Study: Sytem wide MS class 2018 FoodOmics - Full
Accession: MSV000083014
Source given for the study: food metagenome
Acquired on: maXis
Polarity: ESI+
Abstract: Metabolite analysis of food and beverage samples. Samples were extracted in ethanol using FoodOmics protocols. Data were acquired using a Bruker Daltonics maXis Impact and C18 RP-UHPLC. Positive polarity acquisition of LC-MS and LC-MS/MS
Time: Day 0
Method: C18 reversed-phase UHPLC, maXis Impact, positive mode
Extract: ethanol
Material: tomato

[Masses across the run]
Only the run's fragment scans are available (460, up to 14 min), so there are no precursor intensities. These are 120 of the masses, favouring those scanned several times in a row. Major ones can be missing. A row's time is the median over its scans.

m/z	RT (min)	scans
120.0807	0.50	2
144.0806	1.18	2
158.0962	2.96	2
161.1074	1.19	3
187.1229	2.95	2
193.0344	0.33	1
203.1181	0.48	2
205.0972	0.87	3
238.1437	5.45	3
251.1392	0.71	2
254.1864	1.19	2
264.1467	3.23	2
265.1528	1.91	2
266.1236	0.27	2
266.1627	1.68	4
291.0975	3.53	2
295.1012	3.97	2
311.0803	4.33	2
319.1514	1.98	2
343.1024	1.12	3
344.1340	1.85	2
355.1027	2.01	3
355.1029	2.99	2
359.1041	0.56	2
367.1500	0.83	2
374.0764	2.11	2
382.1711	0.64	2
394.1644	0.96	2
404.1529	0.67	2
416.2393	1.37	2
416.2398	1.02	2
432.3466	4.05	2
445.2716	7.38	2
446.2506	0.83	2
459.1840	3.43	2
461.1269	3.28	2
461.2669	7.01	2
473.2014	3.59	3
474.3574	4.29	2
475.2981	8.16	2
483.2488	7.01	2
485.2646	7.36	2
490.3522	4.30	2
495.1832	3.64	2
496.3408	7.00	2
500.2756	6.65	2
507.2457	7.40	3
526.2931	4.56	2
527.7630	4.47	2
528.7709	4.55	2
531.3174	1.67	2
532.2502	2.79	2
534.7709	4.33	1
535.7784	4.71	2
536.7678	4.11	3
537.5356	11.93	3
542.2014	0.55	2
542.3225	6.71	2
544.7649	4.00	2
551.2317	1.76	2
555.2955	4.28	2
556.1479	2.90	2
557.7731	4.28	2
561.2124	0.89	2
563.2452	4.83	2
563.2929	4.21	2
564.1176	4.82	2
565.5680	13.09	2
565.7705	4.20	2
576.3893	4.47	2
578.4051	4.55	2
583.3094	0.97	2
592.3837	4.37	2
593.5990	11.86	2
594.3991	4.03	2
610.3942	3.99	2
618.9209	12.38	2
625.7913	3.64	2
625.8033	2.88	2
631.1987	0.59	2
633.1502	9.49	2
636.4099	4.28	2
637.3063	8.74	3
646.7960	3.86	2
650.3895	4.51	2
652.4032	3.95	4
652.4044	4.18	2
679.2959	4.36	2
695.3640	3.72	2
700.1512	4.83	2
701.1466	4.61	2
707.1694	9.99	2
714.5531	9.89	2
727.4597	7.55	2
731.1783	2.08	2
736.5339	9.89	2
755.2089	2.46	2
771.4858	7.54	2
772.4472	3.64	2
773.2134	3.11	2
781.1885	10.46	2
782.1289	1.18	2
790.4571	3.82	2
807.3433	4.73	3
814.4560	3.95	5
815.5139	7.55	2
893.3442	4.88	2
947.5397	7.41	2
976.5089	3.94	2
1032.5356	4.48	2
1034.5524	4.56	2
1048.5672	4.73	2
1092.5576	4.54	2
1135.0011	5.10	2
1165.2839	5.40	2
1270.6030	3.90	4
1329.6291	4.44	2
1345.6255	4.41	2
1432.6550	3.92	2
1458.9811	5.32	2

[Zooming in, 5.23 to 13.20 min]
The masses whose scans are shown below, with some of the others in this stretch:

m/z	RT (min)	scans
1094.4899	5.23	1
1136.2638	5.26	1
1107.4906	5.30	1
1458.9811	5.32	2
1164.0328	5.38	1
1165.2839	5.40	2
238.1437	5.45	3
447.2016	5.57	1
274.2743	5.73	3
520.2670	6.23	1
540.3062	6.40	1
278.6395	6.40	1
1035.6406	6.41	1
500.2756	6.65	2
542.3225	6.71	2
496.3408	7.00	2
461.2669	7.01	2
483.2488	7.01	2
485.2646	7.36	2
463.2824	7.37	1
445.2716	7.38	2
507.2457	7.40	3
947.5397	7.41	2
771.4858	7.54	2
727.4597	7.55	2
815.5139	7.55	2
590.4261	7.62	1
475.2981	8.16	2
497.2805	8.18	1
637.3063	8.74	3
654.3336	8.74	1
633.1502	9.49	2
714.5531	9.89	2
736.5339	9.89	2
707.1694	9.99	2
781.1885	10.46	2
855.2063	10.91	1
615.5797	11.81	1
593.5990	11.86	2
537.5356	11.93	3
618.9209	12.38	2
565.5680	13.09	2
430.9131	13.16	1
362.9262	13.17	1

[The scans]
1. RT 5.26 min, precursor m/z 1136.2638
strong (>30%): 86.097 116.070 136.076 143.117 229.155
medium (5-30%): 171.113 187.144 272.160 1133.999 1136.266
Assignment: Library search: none. No confident formula. Fragments with one fitting formula: 136.076 C8H10NO+, 116.070 C5H10NO2+, 86.097 C5H12N+.

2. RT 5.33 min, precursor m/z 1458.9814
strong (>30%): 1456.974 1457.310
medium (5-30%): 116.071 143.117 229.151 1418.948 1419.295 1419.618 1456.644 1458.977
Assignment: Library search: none. No confident formula. Fragments with one fitting formula: 116.071 C5H10NO2+.

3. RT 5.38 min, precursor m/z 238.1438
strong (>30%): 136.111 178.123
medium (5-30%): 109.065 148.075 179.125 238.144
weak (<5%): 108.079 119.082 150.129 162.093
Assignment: C13H20NO3+; most likely C13H19NO3 as [M+H]+. No structure assigned.
Peak assignments: 238.144: precursor | 178.123: C11H16NO+ loss of C2H4O2 | 148.075: C9H10NO+ loss of C4H10O2 | 136.111: C9H14N+ loss of C4H6O3 | 109.065: C7H9O+ loss of C6H11NO2

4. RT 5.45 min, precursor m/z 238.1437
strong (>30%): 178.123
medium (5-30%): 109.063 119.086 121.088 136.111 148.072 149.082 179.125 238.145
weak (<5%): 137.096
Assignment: C13H20NO3+; most likely C13H19NO3 as [M+H]+. No structure assigned.
Peak assignments: 238.145: precursor | 178.123: C11H16NO+ loss of C2H4O2 | 137.096: C9H13O+ loss of C4H7NO2 | 136.111: C9H14N+ loss of C4H6O3 | 119.086: C9H11+ loss of C4H9NO3

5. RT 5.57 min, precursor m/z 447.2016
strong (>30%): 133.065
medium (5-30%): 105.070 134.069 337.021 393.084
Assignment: C24H31O8+; most likely C24H30O8 as [M+H]+. No structure assigned. Class: Benzene and substituted derivatives.
Peak assignments: 133.065: C9H9O+ | 105.070: C8H9+

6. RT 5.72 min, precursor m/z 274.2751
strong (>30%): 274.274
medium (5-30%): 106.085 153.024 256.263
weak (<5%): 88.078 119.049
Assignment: C16H36NO2+; most likely C16H35NO2 as [M+H]+. No structure assigned.
Peak assignments: 274.274: precursor | 256.263: C16H34NO+ loss of H2O | 106.085: C4H12NO2+ loss of C12H24
Candidates for C16H35NO2 [M+H]+, with the chance of each: Lauryldiethanolamine, CCCCCCCCCCCCN(CCO)CCO 0.47 | not listed 0.53

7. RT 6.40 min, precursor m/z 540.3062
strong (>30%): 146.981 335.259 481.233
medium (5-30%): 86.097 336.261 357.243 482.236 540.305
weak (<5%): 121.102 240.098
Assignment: C26H48NNaO7P+; most likely C26H48NO7P as [M+Na]+. No structure assigned.
Peak assignments: 540.305: precursor | 481.233: C23H39NaO7P+ loss of C3H9N | 357.243: C23H33O3+ | 335.259: C21H35O3+ | 146.981: C2H5NaO4P+

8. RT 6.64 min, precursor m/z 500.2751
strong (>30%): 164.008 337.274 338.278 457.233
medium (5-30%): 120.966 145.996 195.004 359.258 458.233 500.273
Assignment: Lipid LPE 18:2 (C23H44NO7P, [M+Na]+); chains and positions are not fixed.
Peak assignments: 500.273: precursor | 457.233: C21H39NaO7P+ loss of C2H5N | 337.274: C21H37O3+ loss of C2H7NNaO4P | 164.008: C2H8NNaO4P+

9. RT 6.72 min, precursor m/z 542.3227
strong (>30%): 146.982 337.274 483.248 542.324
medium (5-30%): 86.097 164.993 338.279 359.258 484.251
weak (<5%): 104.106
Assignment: C26H50NNaO7P+; most likely C26H50NO7P as [M+Na]+. No structure assigned.
Peak assignments: 542.324: precursor | 483.248: C23H41NaO7P+ loss of C3H9N | 359.258: C23H35O3+ | 337.274: C21H37O3+ | 164.993: C2H7NaO5P+ | 146.982: C2H5NaO4P+ | 104.106: C5H14NO+ | 86.097: C5H12N+

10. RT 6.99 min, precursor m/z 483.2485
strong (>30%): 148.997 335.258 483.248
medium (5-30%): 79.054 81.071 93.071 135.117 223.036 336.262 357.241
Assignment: C23H41NaO7P+; most likely C23H41O7P as [M+Na]+. No structure assigned.
Peak assignments: 483.248: precursor | 335.258: C21H35O3+ loss of C2H6NaO4P | 148.997: C2H7NaO4P+ | 135.117: C10H15+ | 79.054: C6H7+
Candidates for C23H41O7P [M+Na]+, with the chance of each: CCC=CCC=CCC=CCCCCCCCC(=O)OCC(O)COP(=O)(O)OCC 0.43 | CCC=CCC=CCC=CCCCCCCCC(=O)OC(CO)COP(=O)(O)OCC (in silico) 0.03 | not listed 0.54

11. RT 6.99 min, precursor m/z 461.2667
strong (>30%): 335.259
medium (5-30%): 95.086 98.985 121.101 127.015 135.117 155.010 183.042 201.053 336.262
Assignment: Appears at about the same time as scan 10, and together they fit one molecule, C23H41O7P, as [M+Na]+ there and [M+H]+ here. That would make the ion C23H42O7P+.
Peak assignments: 335.259: C21H35O3+ loss of C2H7O4P | 201.053: C12H9O3+ | 155.010: C3H8O5P+ | 135.117: C10H15+ | 127.015: C2H8O4P+ | 121.101: C9H13+ | 98.985: H4O4P+ | 95.086: C7H11+
Candidates for C23H41O7P [M+H]+, with the chance of each: CCC=CCC=CCC=CCCCCCCCC(=O)OCC(O)COP(=O)(O)OCC 0.44 | CCC=CCC=CCC=CCCCCCCCC(=O)OC(CO)COP(=O)(O)OCC (in silico) 0.04 | not listed 0.52

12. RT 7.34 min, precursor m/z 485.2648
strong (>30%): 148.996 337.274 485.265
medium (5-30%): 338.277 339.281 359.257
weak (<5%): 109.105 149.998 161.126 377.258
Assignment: Ion formula C23H43NaO7P+; adduct and structure open. This ion alone may not settle the call.

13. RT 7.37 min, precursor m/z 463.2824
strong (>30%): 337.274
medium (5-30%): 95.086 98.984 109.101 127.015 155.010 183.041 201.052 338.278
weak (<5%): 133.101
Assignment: [M+H]+ of C23H43O7P; a weak lead is CCCCCC=CCC=CCCCCCCCC(=O)OCC(O)COP(=O)(O)OCC or something close to it.
Peak assignments: 337.274: C21H37O3+ loss of C2H7O4P | 201.052: C5H14O6P+ | 183.041: C5H12O5P+ | 155.010: C3H8O5P+ | 133.101: C10H13+ | 127.015: C2H8O4P+ | 109.101: C8H13+ | 98.984: H4O4P+ | 95.086: C7H11+
Candidates for C23H43O7P [M+H]+, with the chance of each: CCCCCC=CCC=CCCCCCCCC(=O)OCC(O)COP(=O)(O)OCC 0.41 | CCCCCC=CCC=CCCCCCCCC(=O)OC(CO)COP(=O)(O)OCC (in silico) 0.05 | not listed 0.54

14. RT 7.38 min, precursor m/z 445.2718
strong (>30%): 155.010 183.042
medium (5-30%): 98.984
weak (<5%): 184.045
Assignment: Comes out with scan 13, and the two masses fit one molecule, C23H43O7P, as [M+H]+ there and [M+H-H2O]+ here. So this ion is probably C23H42O6P+.
Peak assignments: 183.042: C5H12O5P+ | 155.010: C3H8O5P+ | 98.984: H4O4P+

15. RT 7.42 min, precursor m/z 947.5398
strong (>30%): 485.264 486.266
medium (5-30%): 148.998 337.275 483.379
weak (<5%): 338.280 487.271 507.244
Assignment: Appears at about the same time as scan 13, and the two masses fit one molecule, C23H43O7P, as [M+H]+ there and [2M+Na]+ here. That would make the ion C46H86NaO14P2+.
Peak assignments: 148.998: C2H7NaO4P+

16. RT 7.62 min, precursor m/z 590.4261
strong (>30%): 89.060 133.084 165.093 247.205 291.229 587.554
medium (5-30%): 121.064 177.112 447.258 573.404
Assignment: Ion formula probably C31H60NO9+. The call may need more than this one scan.

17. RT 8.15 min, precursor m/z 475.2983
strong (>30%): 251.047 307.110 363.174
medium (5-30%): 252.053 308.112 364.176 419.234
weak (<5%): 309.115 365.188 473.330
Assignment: C28H44O4P+; most likely C28H43O4P as [M+H]+. No structure assigned.

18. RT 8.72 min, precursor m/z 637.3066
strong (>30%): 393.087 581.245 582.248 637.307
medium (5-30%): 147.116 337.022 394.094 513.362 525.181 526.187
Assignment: Ion formula probably C33H51O8P2+.

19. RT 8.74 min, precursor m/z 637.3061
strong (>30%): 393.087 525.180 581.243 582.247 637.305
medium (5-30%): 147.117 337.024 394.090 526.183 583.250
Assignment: Ion formula probably C33H51O8P2+.
Peak assignments: 637.305: precursor | 581.243: C29H43O8P2+ loss of C4H8 | 525.180: C25H35O8P2+ loss of C8H16 | 393.087: C15H23O8P2+ | 337.024: C11H15O8P2+ | 147.117: C11H15+
Candidates for C33H50O8P2 [M+H]+, with the chance of each: CC(C)(C)c1ccc(OP2(=O)OCC3(CO2)COP(=O)(Oc2ccc(C(C)(C)C)cc2C(C)(C)C)OC3)c(C(C)(C)C)c1 0.47 | not listed 0.53

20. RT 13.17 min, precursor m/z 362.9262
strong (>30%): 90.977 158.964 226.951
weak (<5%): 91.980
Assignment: Likely salt cluster ion.

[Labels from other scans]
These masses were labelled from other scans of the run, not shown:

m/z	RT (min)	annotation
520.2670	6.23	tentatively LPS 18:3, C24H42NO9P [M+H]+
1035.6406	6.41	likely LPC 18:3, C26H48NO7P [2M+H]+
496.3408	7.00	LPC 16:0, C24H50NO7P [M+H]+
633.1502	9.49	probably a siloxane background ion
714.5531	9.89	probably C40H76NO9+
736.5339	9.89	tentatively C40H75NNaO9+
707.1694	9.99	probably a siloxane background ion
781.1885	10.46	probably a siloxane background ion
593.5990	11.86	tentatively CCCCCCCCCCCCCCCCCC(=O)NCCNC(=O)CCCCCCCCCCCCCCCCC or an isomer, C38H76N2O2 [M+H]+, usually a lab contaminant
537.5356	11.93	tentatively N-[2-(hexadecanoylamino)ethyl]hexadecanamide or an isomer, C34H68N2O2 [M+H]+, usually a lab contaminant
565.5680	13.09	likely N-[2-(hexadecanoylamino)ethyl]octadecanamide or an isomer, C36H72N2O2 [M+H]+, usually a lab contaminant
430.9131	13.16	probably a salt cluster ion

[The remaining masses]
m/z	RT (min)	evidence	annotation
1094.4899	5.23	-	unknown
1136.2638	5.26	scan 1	unknown
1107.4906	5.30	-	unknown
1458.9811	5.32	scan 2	unknown
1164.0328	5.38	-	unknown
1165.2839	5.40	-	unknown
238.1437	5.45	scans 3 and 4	probably C13H19NO3 [M+H]+
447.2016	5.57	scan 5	probably C24H30O8 [M+H]+
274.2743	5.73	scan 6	probably C16H35NO2 [M+H]+
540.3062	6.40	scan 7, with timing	probably [M+Na]+ of the molecule that gives 1035.6406 (likely LPC 18:3)
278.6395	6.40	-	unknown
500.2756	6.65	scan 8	LPE 18:2, C23H44NO7P [M+Na]+
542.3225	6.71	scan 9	probably C26H50NO7P [M+Na]+
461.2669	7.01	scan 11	probably C23H41O7P [M+H]+
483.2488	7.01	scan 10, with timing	probably [M+Na]+ of the molecule that gives 461.2669 (C23H41O7P)
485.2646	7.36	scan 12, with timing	probably [M+Na]+ of the molecule that gives 463.2824 (tentatively CCCCCC=CCC=CCCCCCCCC(=O)OCC(O)COP(=O)(O)OCC or an isomer)
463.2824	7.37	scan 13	tentatively CCCCCC=CCC=CCCCCCCCC(=O)OCC(O)COP(=O)(O)OCC or an isomer, C23H43O7P [M+H]+
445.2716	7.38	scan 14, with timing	probably [M+H-H2O]+ of the molecule that gives 463.2824 (tentatively CCCCCC=CCC=CCCCCCCCC(=O)OCC(O)COP(=O)(O)OCC or an isomer)
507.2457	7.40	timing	probably [M+2Na-H]+ of the molecule that gives 463.2824 (tentatively CCCCCC=CCC=CCCCCCCCC(=O)OCC(O)COP(=O)(O)OCC or an isomer)
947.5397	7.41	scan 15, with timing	probably [2M+Na]+ of the molecule that gives 463.2824 (tentatively CCCCCC=CCC=CCCCCCCCC(=O)OCC(O)COP(=O)(O)OCC or an isomer)
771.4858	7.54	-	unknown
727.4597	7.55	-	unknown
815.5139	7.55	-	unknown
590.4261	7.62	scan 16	tentatively C31H60NO9+
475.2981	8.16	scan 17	probably C28H43O4P [M+H]+
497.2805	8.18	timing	probably [M+Na]+ of the molecule that gives 475.2981 (C28H43O4P)
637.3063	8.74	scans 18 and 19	tentatively C33H51O8P2+
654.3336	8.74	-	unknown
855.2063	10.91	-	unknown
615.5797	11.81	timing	probably [M+Na]+ of the molecule that gives 593.5990 (C38H76N2O2), usually a lab contaminant
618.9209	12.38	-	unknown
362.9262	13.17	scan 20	probably a salt cluster ion

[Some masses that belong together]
- At 6.41 min, 2 masses probably come from one molecule, likely LPC 18:3 (C26H48NO7P): 1035.6406 [2M+H]+ and 540.3062 [M+Na]+.
- At 7.01 min, 2 masses probably come from one molecule, C23H41O7P: 461.2669 [M+H]+ and 483.2488 [M+Na]+.
- At 7.37 min, 5 masses probably come from one molecule, tentatively CCCCCC=CCC=CCCCCCCCC(=O)OCC(O)COP(=O)(O)OCC or an isomer (C23H43O7P): 463.2824 [M+H]+, 485.2646 [M+Na]+, 445.2716 [M+H-H2O]+, 507.2457 [M+2Na-H]+ and 947.5397 [2M+Na]+.
- At 8.16 min, 2 masses probably come from one molecule, C28H43O4P: 475.2981 [M+H]+ and 497.2805 [M+Na]+.
- At 11.86 min, 2 masses probably come from one molecule, tentatively CCCCCCCCCCCCCCCCCC(=O)NCCNC(=O)CCCCCCCCCCCCCCCCC or an isomer (C38H76N2O2), usually a lab contaminant: 593.5990 [M+H]+ and 615.5797 [M+Na]+.